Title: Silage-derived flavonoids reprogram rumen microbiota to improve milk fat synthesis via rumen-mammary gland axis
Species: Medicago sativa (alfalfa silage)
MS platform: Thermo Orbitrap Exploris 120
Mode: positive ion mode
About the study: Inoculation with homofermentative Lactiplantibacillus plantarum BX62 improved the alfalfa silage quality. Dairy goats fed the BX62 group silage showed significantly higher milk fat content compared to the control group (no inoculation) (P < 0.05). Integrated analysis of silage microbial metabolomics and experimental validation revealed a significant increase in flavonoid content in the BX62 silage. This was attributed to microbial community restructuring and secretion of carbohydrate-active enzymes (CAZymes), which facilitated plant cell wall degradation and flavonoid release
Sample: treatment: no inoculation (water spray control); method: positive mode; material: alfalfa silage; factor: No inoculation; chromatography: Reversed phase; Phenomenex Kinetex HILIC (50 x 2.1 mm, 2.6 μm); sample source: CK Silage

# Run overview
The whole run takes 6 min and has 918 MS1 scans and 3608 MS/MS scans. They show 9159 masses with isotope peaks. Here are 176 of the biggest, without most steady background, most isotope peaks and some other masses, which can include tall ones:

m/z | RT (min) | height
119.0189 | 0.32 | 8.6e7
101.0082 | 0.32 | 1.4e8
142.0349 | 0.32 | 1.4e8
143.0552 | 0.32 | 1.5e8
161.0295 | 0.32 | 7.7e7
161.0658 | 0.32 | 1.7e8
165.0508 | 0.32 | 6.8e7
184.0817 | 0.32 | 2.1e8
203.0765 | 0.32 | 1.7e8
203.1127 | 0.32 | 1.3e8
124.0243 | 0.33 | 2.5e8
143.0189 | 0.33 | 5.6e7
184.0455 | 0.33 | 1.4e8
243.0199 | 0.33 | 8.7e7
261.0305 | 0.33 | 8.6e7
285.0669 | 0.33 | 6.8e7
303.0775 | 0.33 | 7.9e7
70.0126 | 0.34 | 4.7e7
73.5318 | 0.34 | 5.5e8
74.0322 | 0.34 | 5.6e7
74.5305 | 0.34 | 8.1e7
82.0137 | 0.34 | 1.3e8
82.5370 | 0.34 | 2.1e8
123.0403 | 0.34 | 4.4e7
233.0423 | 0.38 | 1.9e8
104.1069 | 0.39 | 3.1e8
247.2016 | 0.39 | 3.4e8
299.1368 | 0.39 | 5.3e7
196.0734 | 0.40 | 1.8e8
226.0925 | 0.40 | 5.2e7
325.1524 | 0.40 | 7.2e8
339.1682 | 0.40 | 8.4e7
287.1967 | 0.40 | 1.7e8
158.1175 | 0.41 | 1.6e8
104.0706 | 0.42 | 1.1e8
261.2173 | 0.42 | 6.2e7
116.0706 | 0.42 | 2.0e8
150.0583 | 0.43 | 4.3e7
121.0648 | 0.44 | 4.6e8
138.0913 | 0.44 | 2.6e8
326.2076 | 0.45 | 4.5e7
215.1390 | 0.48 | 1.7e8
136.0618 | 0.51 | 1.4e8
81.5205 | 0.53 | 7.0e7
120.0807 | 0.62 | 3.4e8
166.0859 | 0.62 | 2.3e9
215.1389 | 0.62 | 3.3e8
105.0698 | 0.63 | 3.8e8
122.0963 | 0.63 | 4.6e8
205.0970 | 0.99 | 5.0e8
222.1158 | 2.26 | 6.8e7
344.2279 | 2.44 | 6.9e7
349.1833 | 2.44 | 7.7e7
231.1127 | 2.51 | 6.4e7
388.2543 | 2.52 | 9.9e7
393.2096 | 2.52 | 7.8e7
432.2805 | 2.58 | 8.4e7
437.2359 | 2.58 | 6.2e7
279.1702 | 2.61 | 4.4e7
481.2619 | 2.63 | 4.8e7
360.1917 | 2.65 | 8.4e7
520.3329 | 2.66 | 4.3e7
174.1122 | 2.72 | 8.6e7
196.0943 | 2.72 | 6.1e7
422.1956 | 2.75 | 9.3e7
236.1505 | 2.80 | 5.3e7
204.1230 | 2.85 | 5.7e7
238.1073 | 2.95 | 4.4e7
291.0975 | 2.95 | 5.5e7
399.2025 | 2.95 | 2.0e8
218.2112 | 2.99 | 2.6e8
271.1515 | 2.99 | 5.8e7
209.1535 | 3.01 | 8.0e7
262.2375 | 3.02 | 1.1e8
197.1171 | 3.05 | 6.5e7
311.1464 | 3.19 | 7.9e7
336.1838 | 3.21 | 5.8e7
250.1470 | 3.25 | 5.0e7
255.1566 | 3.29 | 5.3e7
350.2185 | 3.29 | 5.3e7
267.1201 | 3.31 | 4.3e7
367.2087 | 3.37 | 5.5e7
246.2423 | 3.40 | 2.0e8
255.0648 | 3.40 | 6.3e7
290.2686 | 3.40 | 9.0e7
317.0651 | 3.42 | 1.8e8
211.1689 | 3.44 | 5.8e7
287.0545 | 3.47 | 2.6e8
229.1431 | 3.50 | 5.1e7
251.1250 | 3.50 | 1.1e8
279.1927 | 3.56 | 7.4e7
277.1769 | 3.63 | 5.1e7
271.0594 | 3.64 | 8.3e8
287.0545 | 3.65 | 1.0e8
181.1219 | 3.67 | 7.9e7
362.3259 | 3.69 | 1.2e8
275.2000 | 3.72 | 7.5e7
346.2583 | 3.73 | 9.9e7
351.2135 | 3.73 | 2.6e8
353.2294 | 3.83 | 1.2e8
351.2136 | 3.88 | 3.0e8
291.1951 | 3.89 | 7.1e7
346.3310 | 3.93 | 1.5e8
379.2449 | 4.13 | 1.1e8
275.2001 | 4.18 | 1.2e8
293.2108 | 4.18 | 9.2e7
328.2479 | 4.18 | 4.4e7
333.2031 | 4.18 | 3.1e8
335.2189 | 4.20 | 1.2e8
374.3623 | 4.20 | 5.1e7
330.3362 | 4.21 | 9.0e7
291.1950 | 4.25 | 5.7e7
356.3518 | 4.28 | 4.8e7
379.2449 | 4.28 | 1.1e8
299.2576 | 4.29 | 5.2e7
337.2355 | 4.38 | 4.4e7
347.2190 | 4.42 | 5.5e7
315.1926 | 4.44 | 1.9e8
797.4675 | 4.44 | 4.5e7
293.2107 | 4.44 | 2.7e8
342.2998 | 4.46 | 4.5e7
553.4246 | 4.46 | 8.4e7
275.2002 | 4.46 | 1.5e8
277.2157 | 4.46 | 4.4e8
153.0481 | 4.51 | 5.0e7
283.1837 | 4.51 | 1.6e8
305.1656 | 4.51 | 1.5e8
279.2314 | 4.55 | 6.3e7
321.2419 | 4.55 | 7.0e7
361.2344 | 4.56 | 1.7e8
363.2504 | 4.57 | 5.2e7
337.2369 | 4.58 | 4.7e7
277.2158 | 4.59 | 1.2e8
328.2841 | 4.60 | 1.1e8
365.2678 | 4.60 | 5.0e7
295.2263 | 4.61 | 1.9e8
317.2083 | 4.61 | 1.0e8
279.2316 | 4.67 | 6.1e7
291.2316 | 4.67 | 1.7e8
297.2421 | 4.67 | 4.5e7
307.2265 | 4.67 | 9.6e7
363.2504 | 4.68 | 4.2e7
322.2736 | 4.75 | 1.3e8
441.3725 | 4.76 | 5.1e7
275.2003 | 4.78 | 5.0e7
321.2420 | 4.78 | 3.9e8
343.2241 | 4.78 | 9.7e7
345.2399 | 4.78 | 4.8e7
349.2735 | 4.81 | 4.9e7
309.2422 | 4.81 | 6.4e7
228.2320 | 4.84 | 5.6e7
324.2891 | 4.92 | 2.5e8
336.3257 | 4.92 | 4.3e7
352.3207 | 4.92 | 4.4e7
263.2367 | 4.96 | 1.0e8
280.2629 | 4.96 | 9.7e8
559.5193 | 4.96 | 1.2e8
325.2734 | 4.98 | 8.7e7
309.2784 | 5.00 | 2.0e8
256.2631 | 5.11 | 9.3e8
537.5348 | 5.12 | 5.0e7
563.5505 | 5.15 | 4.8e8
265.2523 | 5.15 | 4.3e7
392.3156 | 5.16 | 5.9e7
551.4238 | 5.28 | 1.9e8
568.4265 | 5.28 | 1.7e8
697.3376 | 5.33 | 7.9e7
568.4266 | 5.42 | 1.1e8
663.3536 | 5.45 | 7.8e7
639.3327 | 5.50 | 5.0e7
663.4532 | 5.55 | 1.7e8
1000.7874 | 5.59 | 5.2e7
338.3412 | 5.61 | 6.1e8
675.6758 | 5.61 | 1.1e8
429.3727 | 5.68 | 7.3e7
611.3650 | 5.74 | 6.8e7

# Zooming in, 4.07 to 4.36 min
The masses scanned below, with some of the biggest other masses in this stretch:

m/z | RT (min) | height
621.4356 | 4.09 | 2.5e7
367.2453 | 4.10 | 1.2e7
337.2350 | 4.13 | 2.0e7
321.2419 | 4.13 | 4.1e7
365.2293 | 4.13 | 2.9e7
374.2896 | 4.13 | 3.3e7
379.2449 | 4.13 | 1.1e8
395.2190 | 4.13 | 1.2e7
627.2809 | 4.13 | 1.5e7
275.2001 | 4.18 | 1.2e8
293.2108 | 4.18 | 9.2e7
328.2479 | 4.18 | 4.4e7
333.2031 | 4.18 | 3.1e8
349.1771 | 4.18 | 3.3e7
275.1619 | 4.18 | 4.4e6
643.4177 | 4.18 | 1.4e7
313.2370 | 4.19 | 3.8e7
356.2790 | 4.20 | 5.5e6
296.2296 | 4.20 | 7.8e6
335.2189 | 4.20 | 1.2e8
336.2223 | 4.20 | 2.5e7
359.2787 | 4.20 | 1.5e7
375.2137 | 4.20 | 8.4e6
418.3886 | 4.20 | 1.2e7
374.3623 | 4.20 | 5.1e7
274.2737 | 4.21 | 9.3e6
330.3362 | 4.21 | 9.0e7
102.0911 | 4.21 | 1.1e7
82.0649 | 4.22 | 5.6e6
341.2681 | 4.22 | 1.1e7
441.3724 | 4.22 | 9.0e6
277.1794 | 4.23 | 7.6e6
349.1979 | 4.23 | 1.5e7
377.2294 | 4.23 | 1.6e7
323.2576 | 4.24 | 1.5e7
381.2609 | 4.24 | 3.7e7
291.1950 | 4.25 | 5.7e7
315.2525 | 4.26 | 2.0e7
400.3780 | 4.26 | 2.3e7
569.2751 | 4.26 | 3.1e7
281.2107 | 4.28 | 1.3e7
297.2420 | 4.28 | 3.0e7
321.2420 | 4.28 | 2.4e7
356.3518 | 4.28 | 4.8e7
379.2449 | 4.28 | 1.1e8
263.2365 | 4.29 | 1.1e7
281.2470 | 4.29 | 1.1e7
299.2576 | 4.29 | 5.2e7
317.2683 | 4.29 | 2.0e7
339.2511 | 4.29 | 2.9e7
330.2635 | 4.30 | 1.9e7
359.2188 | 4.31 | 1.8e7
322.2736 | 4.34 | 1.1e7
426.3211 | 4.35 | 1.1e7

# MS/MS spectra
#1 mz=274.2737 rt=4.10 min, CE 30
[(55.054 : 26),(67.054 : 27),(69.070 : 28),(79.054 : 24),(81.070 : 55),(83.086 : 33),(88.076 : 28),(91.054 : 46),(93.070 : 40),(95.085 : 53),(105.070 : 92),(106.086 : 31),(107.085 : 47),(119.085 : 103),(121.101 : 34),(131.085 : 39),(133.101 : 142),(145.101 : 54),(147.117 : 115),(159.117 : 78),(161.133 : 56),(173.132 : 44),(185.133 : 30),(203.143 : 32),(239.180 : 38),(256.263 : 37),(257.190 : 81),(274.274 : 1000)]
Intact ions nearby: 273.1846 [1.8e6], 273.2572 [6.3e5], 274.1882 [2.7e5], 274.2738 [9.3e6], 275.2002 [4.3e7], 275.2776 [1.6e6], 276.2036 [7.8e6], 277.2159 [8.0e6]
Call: Ion formula C16H36NO2+; adduct and structure open.

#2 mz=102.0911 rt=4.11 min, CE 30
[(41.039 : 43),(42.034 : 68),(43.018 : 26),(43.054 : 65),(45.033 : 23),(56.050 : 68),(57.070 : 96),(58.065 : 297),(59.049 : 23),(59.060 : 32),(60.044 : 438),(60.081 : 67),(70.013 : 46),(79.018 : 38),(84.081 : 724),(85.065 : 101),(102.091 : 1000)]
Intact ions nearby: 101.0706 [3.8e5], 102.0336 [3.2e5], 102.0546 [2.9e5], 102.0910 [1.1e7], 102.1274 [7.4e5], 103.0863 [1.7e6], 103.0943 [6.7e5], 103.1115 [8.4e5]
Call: Ion formula C5H12NO+; adduct and structure open.
Peak assignments: m/z 102.091 C5H12NO+ precursor; m/z 85.065 C5H9O+ loss of NH3; m/z 84.081 C5H10N+ loss of H2O; m/z 60.081 C3H10N+ loss of C2H2O; m/z 60.044 C2H6NO+ loss of C3H6; m/z 58.065 C3H8N+ loss of C2H4O; m/z 57.070 C4H9+ loss of CH3NO; m/z 56.050 C3H6N+ loss of C2H6O; m/z 43.054 C3H7+ loss of C2H5NO; m/z 42.034 C2H4N+ loss of C3H8O; m/z 41.039 C3H5+ loss of C2H7NO

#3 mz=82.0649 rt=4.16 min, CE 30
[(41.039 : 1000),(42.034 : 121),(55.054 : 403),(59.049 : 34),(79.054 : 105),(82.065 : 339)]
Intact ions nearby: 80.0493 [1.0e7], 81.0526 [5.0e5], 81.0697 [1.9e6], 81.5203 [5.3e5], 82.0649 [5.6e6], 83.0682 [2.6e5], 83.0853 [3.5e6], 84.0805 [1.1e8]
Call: Ion formula C5H8N+; adduct and structure open.
Peak assignments: m/z 82.065 C5H8N+ precursor; m/z 55.054 C4H7+ loss of HCN; m/z 42.034 C2H4N+ loss of C3H4; m/z 41.039 C3H5+ loss of C2H3N

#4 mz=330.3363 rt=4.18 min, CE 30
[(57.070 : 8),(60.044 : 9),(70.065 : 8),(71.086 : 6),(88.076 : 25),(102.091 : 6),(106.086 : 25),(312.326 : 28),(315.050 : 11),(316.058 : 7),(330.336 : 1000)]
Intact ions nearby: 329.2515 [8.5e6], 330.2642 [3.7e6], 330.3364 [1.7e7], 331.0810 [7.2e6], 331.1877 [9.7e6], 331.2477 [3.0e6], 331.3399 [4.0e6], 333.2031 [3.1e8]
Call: Ion formula C20H44NO2+; adduct and structure open. Class: Fatty Acyls.
Peak assignments: m/z 330.336 C20H44NO2+ precursor; m/z 312.326 C20H42NO+ loss of H2O; m/z 71.086 C5H11+; m/z 57.070 C4H9+

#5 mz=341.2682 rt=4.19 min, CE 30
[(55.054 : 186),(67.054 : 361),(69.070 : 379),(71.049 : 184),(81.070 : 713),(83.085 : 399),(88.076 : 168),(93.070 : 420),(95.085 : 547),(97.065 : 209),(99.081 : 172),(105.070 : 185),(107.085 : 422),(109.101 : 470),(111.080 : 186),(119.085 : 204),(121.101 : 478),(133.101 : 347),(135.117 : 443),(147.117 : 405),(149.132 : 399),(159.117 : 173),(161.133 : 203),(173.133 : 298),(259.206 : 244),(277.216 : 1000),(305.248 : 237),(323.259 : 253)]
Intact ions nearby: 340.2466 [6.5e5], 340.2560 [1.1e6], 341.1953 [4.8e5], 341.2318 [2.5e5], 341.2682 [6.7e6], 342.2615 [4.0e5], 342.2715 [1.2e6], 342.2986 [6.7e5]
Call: Ion C20H37O4+, likely [M+H]+ of C20H36O4; structure open.
Chance of each structure for C20H36O4 [M+H]+: dimethyl (E)-octadec-9-enedioate, COC(=O)CCCCCCCC=CCCCCCCCC(=O)OC (43%); something else (57%)
Peak assignments: m/z 323.259 C20H35O3+ loss of H2O; m/z 305.248 C20H33O2+ loss of 2 H2O; m/z 277.216 C18H29O2+; m/z 259.206 C18H27O+; m/z 173.133 C13H17+; m/z 161.133 C12H17+; m/z 159.117 C12H15+; m/z 149.132 C11H17+; m/z 147.117 C11H15+; m/z 135.117 C10H15+; m/z 133.101 C10H13+; m/z 121.101 C9H13+; m/z 119.085 C9H11+; m/z 111.080 C7H11O+; m/z 109.101 C8H13+; m/z 107.085 C8H11+; m/z 105.070 C8H9+; m/z 99.081 C6H11O+; m/z 97.065 C6H9O+; m/z 95.085 C7H11+; m/z 93.070 C7H9+; m/z 83.085 C6H11+; m/z 81.070 C6H9+; m/z 71.049 C4H7O+; m/z 69.070 C5H9+; m/z 67.054 C5H7+; m/z 55.054 C4H7+

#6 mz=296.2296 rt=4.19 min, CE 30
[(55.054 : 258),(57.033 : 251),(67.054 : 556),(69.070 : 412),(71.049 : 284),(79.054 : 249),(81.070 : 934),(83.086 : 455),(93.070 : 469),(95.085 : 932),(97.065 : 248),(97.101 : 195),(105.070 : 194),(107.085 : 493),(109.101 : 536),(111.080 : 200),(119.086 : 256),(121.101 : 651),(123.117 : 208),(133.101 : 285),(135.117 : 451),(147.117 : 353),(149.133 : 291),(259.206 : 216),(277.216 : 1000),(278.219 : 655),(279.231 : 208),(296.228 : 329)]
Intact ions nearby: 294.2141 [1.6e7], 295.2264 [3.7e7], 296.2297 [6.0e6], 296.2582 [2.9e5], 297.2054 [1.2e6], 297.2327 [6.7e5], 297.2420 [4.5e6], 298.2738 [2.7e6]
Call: Ion formula C18H31O3+; adduct and structure open. What was isolated is the M+1 isotope of that ion.

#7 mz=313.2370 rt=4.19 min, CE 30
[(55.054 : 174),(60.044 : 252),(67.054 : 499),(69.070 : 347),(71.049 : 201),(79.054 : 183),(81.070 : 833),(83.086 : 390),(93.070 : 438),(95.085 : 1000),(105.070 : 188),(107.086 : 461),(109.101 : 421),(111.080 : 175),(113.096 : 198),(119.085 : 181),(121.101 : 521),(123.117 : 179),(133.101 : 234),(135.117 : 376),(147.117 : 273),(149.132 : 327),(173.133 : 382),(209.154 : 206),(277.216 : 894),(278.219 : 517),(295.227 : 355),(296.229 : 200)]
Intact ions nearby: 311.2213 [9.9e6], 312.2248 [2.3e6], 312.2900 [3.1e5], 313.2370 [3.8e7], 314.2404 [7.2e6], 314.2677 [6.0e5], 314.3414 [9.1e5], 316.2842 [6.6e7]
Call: Ion formula C18H33O4+; adduct and structure open.
Peak assignments: m/z 295.227 C18H31O3+ loss of H2O; m/z 277.216 C18H29O2+ loss of 2 H2O; m/z 209.154 C13H21O2+; m/z 149.132 C11H17+; m/z 147.117 C11H15+; m/z 135.117 C10H15+; m/z 133.101 C10H13+; m/z 123.117 C9H15+; m/z 121.101 C9H13+; m/z 119.085 C9H11+; m/z 113.096 C7H13O+; m/z 111.080 C7H11O+; m/z 109.101 C8H13+; m/z 107.086 C8H11+; m/z 105.070 C8H9+; m/z 95.085 C7H11+; m/z 93.070 C7H9+; m/z 83.086 C6H11+; m/z 81.070 C6H9+; m/z 79.054 C6H7+; m/z 71.049 C4H7O+; m/z 69.070 C5H9+; m/z 67.054 C5H7+; m/z 55.054 C4H7+

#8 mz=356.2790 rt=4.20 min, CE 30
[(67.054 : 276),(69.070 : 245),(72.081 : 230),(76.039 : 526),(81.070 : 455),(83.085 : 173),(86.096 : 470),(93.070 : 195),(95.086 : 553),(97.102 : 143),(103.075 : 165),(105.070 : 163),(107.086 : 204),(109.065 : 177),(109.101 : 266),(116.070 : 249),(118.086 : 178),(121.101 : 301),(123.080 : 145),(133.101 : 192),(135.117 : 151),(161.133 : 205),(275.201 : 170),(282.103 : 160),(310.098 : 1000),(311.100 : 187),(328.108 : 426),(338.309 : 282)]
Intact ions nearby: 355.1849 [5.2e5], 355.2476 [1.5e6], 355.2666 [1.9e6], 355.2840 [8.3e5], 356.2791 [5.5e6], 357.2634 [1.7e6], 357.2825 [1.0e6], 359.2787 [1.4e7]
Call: Tentative composition C20H38NO4+.
Peak assignments: m/z 275.201 C18H27O2+; m/z 161.133 C12H17+; m/z 135.117 C10H15+; m/z 133.101 C10H13+; m/z 123.080 C8H11O+; m/z 121.101 C9H13+; m/z 109.101 C8H13+; m/z 109.065 C7H9O+; m/z 107.086 C8H11+; m/z 105.070 C8H9+; m/z 103.075 C5H11O2+; m/z 97.102 C7H13+; m/z 95.086 C7H11+; m/z 93.070 C7H9+; m/z 83.085 C6H11+; m/z 81.070 C6H9+; m/z 69.070 C5H9+; m/z 67.054 C5H7+

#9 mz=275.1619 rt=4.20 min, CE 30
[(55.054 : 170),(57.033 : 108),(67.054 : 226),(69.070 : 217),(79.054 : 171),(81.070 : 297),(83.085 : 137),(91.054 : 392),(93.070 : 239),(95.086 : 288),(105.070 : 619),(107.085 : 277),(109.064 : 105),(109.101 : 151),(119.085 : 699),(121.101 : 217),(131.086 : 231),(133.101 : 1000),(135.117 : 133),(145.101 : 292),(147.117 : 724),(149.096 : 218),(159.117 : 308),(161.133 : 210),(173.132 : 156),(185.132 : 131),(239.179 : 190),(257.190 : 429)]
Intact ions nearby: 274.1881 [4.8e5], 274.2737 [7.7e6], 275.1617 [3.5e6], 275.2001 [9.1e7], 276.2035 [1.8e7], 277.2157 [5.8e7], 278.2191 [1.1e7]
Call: Tentative composition C15H24NaO3+. The spectrum may be mixed.
Peak assignments: m/z 185.132 C14H17+; m/z 173.132 C13H17+; m/z 161.133 C12H17+; m/z 159.117 C12H15+; m/z 149.096 C10H13O+; m/z 147.117 C11H15+; m/z 145.101 C11H13+; m/z 135.117 C10H15+; m/z 133.101 C10H13+; m/z 131.086 C10H11+; m/z 121.101 C9H13+; m/z 119.085 C9H11+; m/z 109.101 C8H13+; m/z 109.064 C7H9O+; m/z 107.085 C8H11+; m/z 105.070 C8H9+; m/z 95.086 C7H11+; m/z 93.070 C7H9+; m/z 91.054 C7H7+; m/z 83.085 C6H11+; m/z 81.070 C6H9+; m/z 79.054 C6H7+; m/z 69.070 C5H9+; m/z 67.054 C5H7+; m/z 57.033 C3H5O+; m/z 55.054 C4H7+

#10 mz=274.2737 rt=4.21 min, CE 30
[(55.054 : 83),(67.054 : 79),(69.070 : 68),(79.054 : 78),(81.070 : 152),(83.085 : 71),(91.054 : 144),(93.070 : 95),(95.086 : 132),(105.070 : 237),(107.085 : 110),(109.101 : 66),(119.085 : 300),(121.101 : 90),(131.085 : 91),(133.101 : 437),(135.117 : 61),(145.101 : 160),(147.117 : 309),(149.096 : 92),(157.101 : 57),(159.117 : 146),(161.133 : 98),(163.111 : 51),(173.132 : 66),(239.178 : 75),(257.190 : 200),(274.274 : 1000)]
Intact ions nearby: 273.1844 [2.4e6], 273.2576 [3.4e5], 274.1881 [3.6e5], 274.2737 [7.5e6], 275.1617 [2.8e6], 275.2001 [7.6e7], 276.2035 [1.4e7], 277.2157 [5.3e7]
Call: Ion C16H36NO2+, likely [M+NH4]+ of C16H32O2; structure open.

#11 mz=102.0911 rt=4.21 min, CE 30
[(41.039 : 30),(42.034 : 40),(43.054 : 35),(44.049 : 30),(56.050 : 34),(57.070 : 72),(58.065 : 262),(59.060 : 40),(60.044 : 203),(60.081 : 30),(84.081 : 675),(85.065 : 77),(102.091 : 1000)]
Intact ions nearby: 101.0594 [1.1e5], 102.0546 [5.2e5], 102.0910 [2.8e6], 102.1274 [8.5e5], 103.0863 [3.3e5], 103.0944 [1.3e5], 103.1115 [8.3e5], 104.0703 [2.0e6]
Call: Ion formula C5H12NO+; adduct and structure open.
Peak assignments: m/z 102.091 C5H12NO+ precursor; m/z 85.065 C5H9O+ loss of NH3; m/z 84.081 C5H10N+ loss of H2O; m/z 60.081 C3H10N+ loss of C2H2O; m/z 60.044 C2H6NO+ loss of C3H6; m/z 58.065 C3H8N+ loss of C2H4O; m/z 57.070 C4H9+ loss of CH3NO; m/z 56.050 C3H6N+ loss of C2H6O; m/z 44.049 C2H6N+ loss of C3H6O; m/z 43.054 C3H7+ loss of C2H5NO; m/z 42.034 C2H4N+ loss of C3H8O; m/z 41.039 C3H5+ loss of C2H7NO

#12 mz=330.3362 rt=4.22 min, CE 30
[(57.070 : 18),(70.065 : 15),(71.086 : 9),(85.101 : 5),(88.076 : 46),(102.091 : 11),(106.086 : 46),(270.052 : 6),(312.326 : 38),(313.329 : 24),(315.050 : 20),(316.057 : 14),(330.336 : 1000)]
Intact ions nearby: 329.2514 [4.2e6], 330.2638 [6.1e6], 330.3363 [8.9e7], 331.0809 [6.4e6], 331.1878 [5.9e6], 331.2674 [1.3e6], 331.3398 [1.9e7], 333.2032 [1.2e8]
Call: Ion formula C20H44NO2+; adduct and structure open.
Peak assignments: m/z 330.336 C20H44NO2+ precursor; m/z 312.326 C20H42NO+ loss of H2O; m/z 85.101 C6H13+; m/z 71.086 C5H11+; m/z 57.070 C4H9+

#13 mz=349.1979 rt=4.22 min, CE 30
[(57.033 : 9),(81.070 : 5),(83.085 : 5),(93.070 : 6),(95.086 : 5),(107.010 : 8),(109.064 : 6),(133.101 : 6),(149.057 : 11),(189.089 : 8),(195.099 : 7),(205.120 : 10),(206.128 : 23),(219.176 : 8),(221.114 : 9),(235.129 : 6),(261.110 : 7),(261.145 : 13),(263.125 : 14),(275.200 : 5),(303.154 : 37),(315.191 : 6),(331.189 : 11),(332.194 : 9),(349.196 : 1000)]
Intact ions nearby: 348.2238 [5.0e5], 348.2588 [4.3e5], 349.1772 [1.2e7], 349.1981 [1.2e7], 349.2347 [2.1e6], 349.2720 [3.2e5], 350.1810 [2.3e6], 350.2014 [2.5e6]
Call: Ion formula C18H30NaO5+; adduct and structure open. This ion alone may not settle the call. The spectrum may be mixed.
Peak assignments: m/z 349.196 C18H30NaO5+ precursor; m/z 331.189 C18H28NaO4+ loss of H2O; m/z 275.200 C18H27O2+; m/z 263.125 C13H20NaO4+ loss of C5H10O; m/z 261.145 C14H22NaO3+ loss of C4H8O2; m/z 261.110 C13H18NaO4+ loss of C5H12O; m/z 235.129 C12H20NaO3+; m/z 221.114 C11H18NaO3+; m/z 205.120 C11H18NaO2+; m/z 195.099 C9H16NaO3+; m/z 189.089 C10H14NaO2+; m/z 149.057 C7H10NaO2+; m/z 133.101 C10H13+; m/z 109.064 C7H9O+; m/z 107.010 C4H4NaO2+; m/z 95.086 C7H11+; m/z 93.070 C7H9+; m/z 83.085 C6H11+; m/z 81.070 C6H9+; m/z 57.033 C3H5O+

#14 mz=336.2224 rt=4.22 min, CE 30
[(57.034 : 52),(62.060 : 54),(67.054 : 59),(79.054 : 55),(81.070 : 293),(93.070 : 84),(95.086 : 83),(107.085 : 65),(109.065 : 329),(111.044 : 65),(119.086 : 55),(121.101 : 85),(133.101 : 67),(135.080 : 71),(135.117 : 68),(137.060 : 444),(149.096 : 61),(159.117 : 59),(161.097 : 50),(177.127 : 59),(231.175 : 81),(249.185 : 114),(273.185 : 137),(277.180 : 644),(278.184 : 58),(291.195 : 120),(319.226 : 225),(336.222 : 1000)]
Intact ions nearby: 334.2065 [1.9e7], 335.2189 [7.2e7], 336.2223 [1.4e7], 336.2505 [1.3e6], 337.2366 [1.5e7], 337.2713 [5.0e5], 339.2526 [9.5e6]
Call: Tentative composition C18H32NaO4+. What was isolated is the M+1 isotope of that ion.

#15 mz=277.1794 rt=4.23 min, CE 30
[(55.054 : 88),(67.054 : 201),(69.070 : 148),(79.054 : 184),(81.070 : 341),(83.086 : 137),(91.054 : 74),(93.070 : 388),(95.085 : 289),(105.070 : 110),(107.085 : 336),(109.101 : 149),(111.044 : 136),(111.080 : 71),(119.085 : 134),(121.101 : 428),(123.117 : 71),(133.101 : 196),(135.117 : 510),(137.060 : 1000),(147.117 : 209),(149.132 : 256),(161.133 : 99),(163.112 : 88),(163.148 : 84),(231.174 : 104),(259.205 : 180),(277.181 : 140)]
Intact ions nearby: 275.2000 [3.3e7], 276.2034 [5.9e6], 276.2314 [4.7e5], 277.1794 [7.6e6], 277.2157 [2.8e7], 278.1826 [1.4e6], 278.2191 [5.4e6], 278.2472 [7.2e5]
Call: Ion formula C17H25O3+; adduct and structure open.
Chance of each structure for C17H24O3 [M+H]+: shogaol, CCCCCC=CC(=O)CCc1ccc(O)c(OC)c1 (31%); something else (69%)
Peak assignments: m/z 277.181 C17H25O3+ precursor; m/z 231.174 C16H23O+ loss of CH2O2; m/z 163.148 C12H19+; m/z 163.112 C11H15O+; m/z 161.133 C12H17+; m/z 149.132 C11H17+; m/z 147.117 C11H15+; m/z 137.060 C8H9O2+; m/z 135.117 C10H15+; m/z 133.101 C10H13+; m/z 123.117 C9H15+; m/z 121.101 C9H13+; m/z 119.085 C9H11+; m/z 111.080 C7H11O+; m/z 111.044 C6H7O2+; m/z 109.101 C8H13+; m/z 107.085 C8H11+; m/z 105.070 C8H9+; m/z 95.085 C7H11+; m/z 93.070 C7H9+; m/z 91.054 C7H7+; m/z 83.086 C6H11+; m/z 81.070 C6H9+; m/z 79.054 C6H7+; m/z 69.070 C5H9+; m/z 67.054 C5H7+; m/z 55.054 C4H7+

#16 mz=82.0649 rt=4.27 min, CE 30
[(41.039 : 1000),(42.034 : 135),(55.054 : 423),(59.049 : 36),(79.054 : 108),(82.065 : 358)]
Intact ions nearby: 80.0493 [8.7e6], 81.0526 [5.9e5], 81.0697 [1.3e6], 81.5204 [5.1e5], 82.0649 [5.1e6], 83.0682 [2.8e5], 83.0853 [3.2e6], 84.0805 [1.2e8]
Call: Ion formula C5H8N+; adduct and structure open.
Peak assignments: m/z 82.065 C5H8N+ precursor; m/z 55.054 C4H7+ loss of HCN; m/z 42.034 C2H4N+ loss of C3H4; m/z 41.039 C3H5+ loss of C2H3N

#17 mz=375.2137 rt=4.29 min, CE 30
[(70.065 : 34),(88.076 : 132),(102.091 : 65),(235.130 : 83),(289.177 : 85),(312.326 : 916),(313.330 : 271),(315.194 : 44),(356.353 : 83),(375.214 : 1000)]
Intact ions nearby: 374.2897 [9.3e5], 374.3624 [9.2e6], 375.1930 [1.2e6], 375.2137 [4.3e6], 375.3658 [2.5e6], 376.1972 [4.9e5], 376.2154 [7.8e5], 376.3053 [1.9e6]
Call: Tentative composition C20H32NaO5+. A better scan would help confirm this. The spectrum may be mixed.

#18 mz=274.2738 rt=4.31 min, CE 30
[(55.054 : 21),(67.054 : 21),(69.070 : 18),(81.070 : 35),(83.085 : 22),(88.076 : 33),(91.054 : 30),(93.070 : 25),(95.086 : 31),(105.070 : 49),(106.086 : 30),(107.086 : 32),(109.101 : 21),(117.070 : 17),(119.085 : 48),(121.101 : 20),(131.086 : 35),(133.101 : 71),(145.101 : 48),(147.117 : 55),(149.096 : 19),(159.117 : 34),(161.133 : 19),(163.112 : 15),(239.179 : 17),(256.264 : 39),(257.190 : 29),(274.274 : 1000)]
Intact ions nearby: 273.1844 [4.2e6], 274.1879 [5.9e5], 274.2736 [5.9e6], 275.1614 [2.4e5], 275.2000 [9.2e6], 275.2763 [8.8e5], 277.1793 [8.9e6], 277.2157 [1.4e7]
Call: Ion formula C16H36NO2+; adduct and structure open.

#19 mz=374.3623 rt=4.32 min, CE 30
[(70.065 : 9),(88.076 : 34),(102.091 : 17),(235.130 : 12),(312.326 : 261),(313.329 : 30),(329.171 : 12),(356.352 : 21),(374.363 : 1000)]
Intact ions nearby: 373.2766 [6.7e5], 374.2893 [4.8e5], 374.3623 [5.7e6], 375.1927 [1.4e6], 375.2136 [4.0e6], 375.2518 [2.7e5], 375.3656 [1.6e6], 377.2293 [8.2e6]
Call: Tentatively 2-[hexadecyl-[2-(2-hydroxyethoxy)ethyl]amino]ethanol, CCCCCCCCCCCCCCCCN(CCO)CCOCCO or a related isomer (C22H47NO3, [M+H]+).
Peak assignments: m/z 374.363 C22H48NO3+ precursor; m/z 356.352 C22H46NO2+ loss of H2O; m/z 312.326 C20H42NO+ loss of C2H6O2; m/z 102.091 C5H12NO+; m/z 88.076 C4H10NO+

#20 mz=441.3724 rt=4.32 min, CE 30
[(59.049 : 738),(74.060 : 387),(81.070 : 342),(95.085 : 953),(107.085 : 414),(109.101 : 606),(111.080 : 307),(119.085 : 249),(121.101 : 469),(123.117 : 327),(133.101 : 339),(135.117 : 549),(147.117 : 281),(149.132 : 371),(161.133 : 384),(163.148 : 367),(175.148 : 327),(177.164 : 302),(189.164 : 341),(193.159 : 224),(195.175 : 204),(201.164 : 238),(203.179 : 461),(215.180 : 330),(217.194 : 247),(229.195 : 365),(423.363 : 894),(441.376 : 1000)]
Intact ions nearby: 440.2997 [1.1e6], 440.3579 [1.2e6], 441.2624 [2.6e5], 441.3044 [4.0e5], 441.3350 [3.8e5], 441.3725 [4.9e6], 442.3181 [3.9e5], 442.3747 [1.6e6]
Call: Losses from the precursor: H2O to 423.363. By mass alone: 163.148 C12H19+, 161.133 C12H17+, 149.132 C11H17+, 147.117 C11H15+, 135.117 C10H15+, 133.101 C10H13+, 123.117 C9H15+, 121.101 C9H13+, 119.085 C9H11+, 111.080 C7H11O+, 109.101 C8H13+, 107.085 C8H11+, 95.085 C7H11+, 81.070 C6H9+, 74.060 C3H8NO+, 59.049 C3H7O+. No confident formula. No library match.

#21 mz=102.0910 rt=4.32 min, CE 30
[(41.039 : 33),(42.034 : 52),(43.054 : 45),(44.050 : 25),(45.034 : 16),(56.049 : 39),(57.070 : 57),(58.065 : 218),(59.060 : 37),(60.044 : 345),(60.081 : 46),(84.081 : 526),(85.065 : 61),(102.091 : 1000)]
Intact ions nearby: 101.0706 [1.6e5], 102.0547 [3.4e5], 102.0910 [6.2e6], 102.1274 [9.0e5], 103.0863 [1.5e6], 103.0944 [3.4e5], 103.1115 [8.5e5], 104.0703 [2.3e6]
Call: Ion formula C5H12NO+; adduct and structure open.
Peak assignments: m/z 102.091 C5H12NO+ precursor; m/z 85.065 C5H9O+ loss of NH3; m/z 84.081 C5H10N+ loss of H2O; m/z 60.081 C3H10N+ loss of C2H2O; m/z 60.044 C2H6NO+ loss of C3H6; m/z 58.065 C3H8N+ loss of C2H4O; m/z 57.070 C4H9+ loss of CH3NO; m/z 56.049 C3H6N+ loss of C2H6O; m/z 44.050 C2H6N+ loss of C3H6O; m/z 43.054 C3H7+ loss of C2H5NO; m/z 42.034 C2H4N+ loss of C3H8O; m/z 41.039 C3H5+ loss of C2H7NO

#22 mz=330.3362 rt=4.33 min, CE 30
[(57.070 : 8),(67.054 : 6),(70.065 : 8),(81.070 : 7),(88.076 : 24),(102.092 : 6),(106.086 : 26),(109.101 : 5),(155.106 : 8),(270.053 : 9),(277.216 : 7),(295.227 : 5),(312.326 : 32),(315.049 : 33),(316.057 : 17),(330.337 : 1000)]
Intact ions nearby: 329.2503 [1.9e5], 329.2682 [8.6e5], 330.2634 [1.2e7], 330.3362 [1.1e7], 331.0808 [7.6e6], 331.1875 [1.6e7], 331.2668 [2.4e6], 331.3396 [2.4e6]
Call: Ion formula C20H44NO2+; adduct and structure open. The spectrum may be mixed.
Peak assignments: m/z 330.337 C20H44NO2+ precursor; m/z 312.326 C20H42NO+ loss of H2O; m/z 109.101 C8H13+; m/z 81.070 C6H9+; m/z 67.054 C5H7+; m/z 57.070 C4H9+

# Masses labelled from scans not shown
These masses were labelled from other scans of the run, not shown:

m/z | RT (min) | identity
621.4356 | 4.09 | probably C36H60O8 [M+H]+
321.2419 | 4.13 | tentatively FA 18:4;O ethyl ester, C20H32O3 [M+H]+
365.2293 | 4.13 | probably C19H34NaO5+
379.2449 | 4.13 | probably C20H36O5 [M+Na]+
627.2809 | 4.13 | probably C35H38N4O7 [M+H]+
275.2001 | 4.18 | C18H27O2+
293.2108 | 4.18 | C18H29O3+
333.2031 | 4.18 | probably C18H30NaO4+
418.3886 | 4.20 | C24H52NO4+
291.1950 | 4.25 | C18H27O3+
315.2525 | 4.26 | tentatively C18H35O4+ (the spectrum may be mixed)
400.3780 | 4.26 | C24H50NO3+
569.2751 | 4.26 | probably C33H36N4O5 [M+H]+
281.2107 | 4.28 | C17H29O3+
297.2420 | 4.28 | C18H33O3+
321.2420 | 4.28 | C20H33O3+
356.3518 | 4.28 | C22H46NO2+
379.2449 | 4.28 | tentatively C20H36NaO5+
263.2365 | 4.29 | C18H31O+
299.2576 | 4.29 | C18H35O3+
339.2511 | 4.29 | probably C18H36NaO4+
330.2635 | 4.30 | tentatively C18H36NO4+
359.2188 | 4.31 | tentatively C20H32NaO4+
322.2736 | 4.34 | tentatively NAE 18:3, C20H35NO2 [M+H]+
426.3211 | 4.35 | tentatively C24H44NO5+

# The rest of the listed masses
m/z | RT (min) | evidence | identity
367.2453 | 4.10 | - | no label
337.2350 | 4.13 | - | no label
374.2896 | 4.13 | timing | probably [M+NH4]+ of the molecule that gives 379.2449 (C20H36O5)
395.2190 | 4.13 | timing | probably [M+K]+ of the molecule that gives 379.2449 (C20H36O5)
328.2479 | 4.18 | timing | probably [M+NH4]+ of the molecule that gives 333.2031 (C18H30O4)
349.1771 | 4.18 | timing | probably [M+K]+ of the molecule that gives 333.2031 (C18H30O4)
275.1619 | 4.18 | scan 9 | tentatively C15H24NaO3+ (the spectrum may be mixed)
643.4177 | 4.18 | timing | probably [2M+Na]+ of the molecule that gives 333.2031 (C18H30O4)
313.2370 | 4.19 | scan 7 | C18H33O4+
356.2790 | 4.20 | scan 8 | tentatively C20H38NO4+
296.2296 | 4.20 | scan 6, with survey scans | probably an isotope peak of 295.2263
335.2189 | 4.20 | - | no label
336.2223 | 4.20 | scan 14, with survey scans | probably an isotope peak of 335.2189
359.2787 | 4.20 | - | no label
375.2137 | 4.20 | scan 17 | tentatively C20H32NaO5+ (the spectrum may be mixed)
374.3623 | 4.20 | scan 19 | tentatively 2-[hexadecyl-[2-(2-hydroxyethoxy)ethyl]amino]ethanol or an isomer, C22H47NO3 [M+H]+, usually a lab contaminant
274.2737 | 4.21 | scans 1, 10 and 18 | probably C16H32O2 [M+NH4]+
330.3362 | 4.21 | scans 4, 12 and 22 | C20H44NO2+
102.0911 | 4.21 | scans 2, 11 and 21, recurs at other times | C5H12NO+ (perhaps background, or a peak's tail)
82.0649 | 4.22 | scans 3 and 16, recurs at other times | C5H8N+ (perhaps background, or a peak's tail)
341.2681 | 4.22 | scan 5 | probably C20H36O4 [M+H]+
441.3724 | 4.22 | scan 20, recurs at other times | no label (perhaps background, or a peak's tail)
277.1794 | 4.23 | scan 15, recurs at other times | C17H25O3+ (perhaps background, or a peak's tail)
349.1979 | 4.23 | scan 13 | probably C18H30NaO5+ (the spectrum may be mixed)
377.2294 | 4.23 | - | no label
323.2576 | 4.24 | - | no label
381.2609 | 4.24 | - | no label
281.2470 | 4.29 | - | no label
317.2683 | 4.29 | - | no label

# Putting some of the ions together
- At 4.13 min, 3 masses probably come from one molecule, C20H36O5: 379.2449 [M+Na]+, 374.2896 [M+NH4]+ and 395.2190 [M+K]+.
- At 4.18 min, 4 masses probably come from one molecule, C18H30O4: 333.2031 [M+Na]+, 328.2479 [M+NH4]+, 349.1771 [M+K]+ and 643.4177 [2M+Na]+.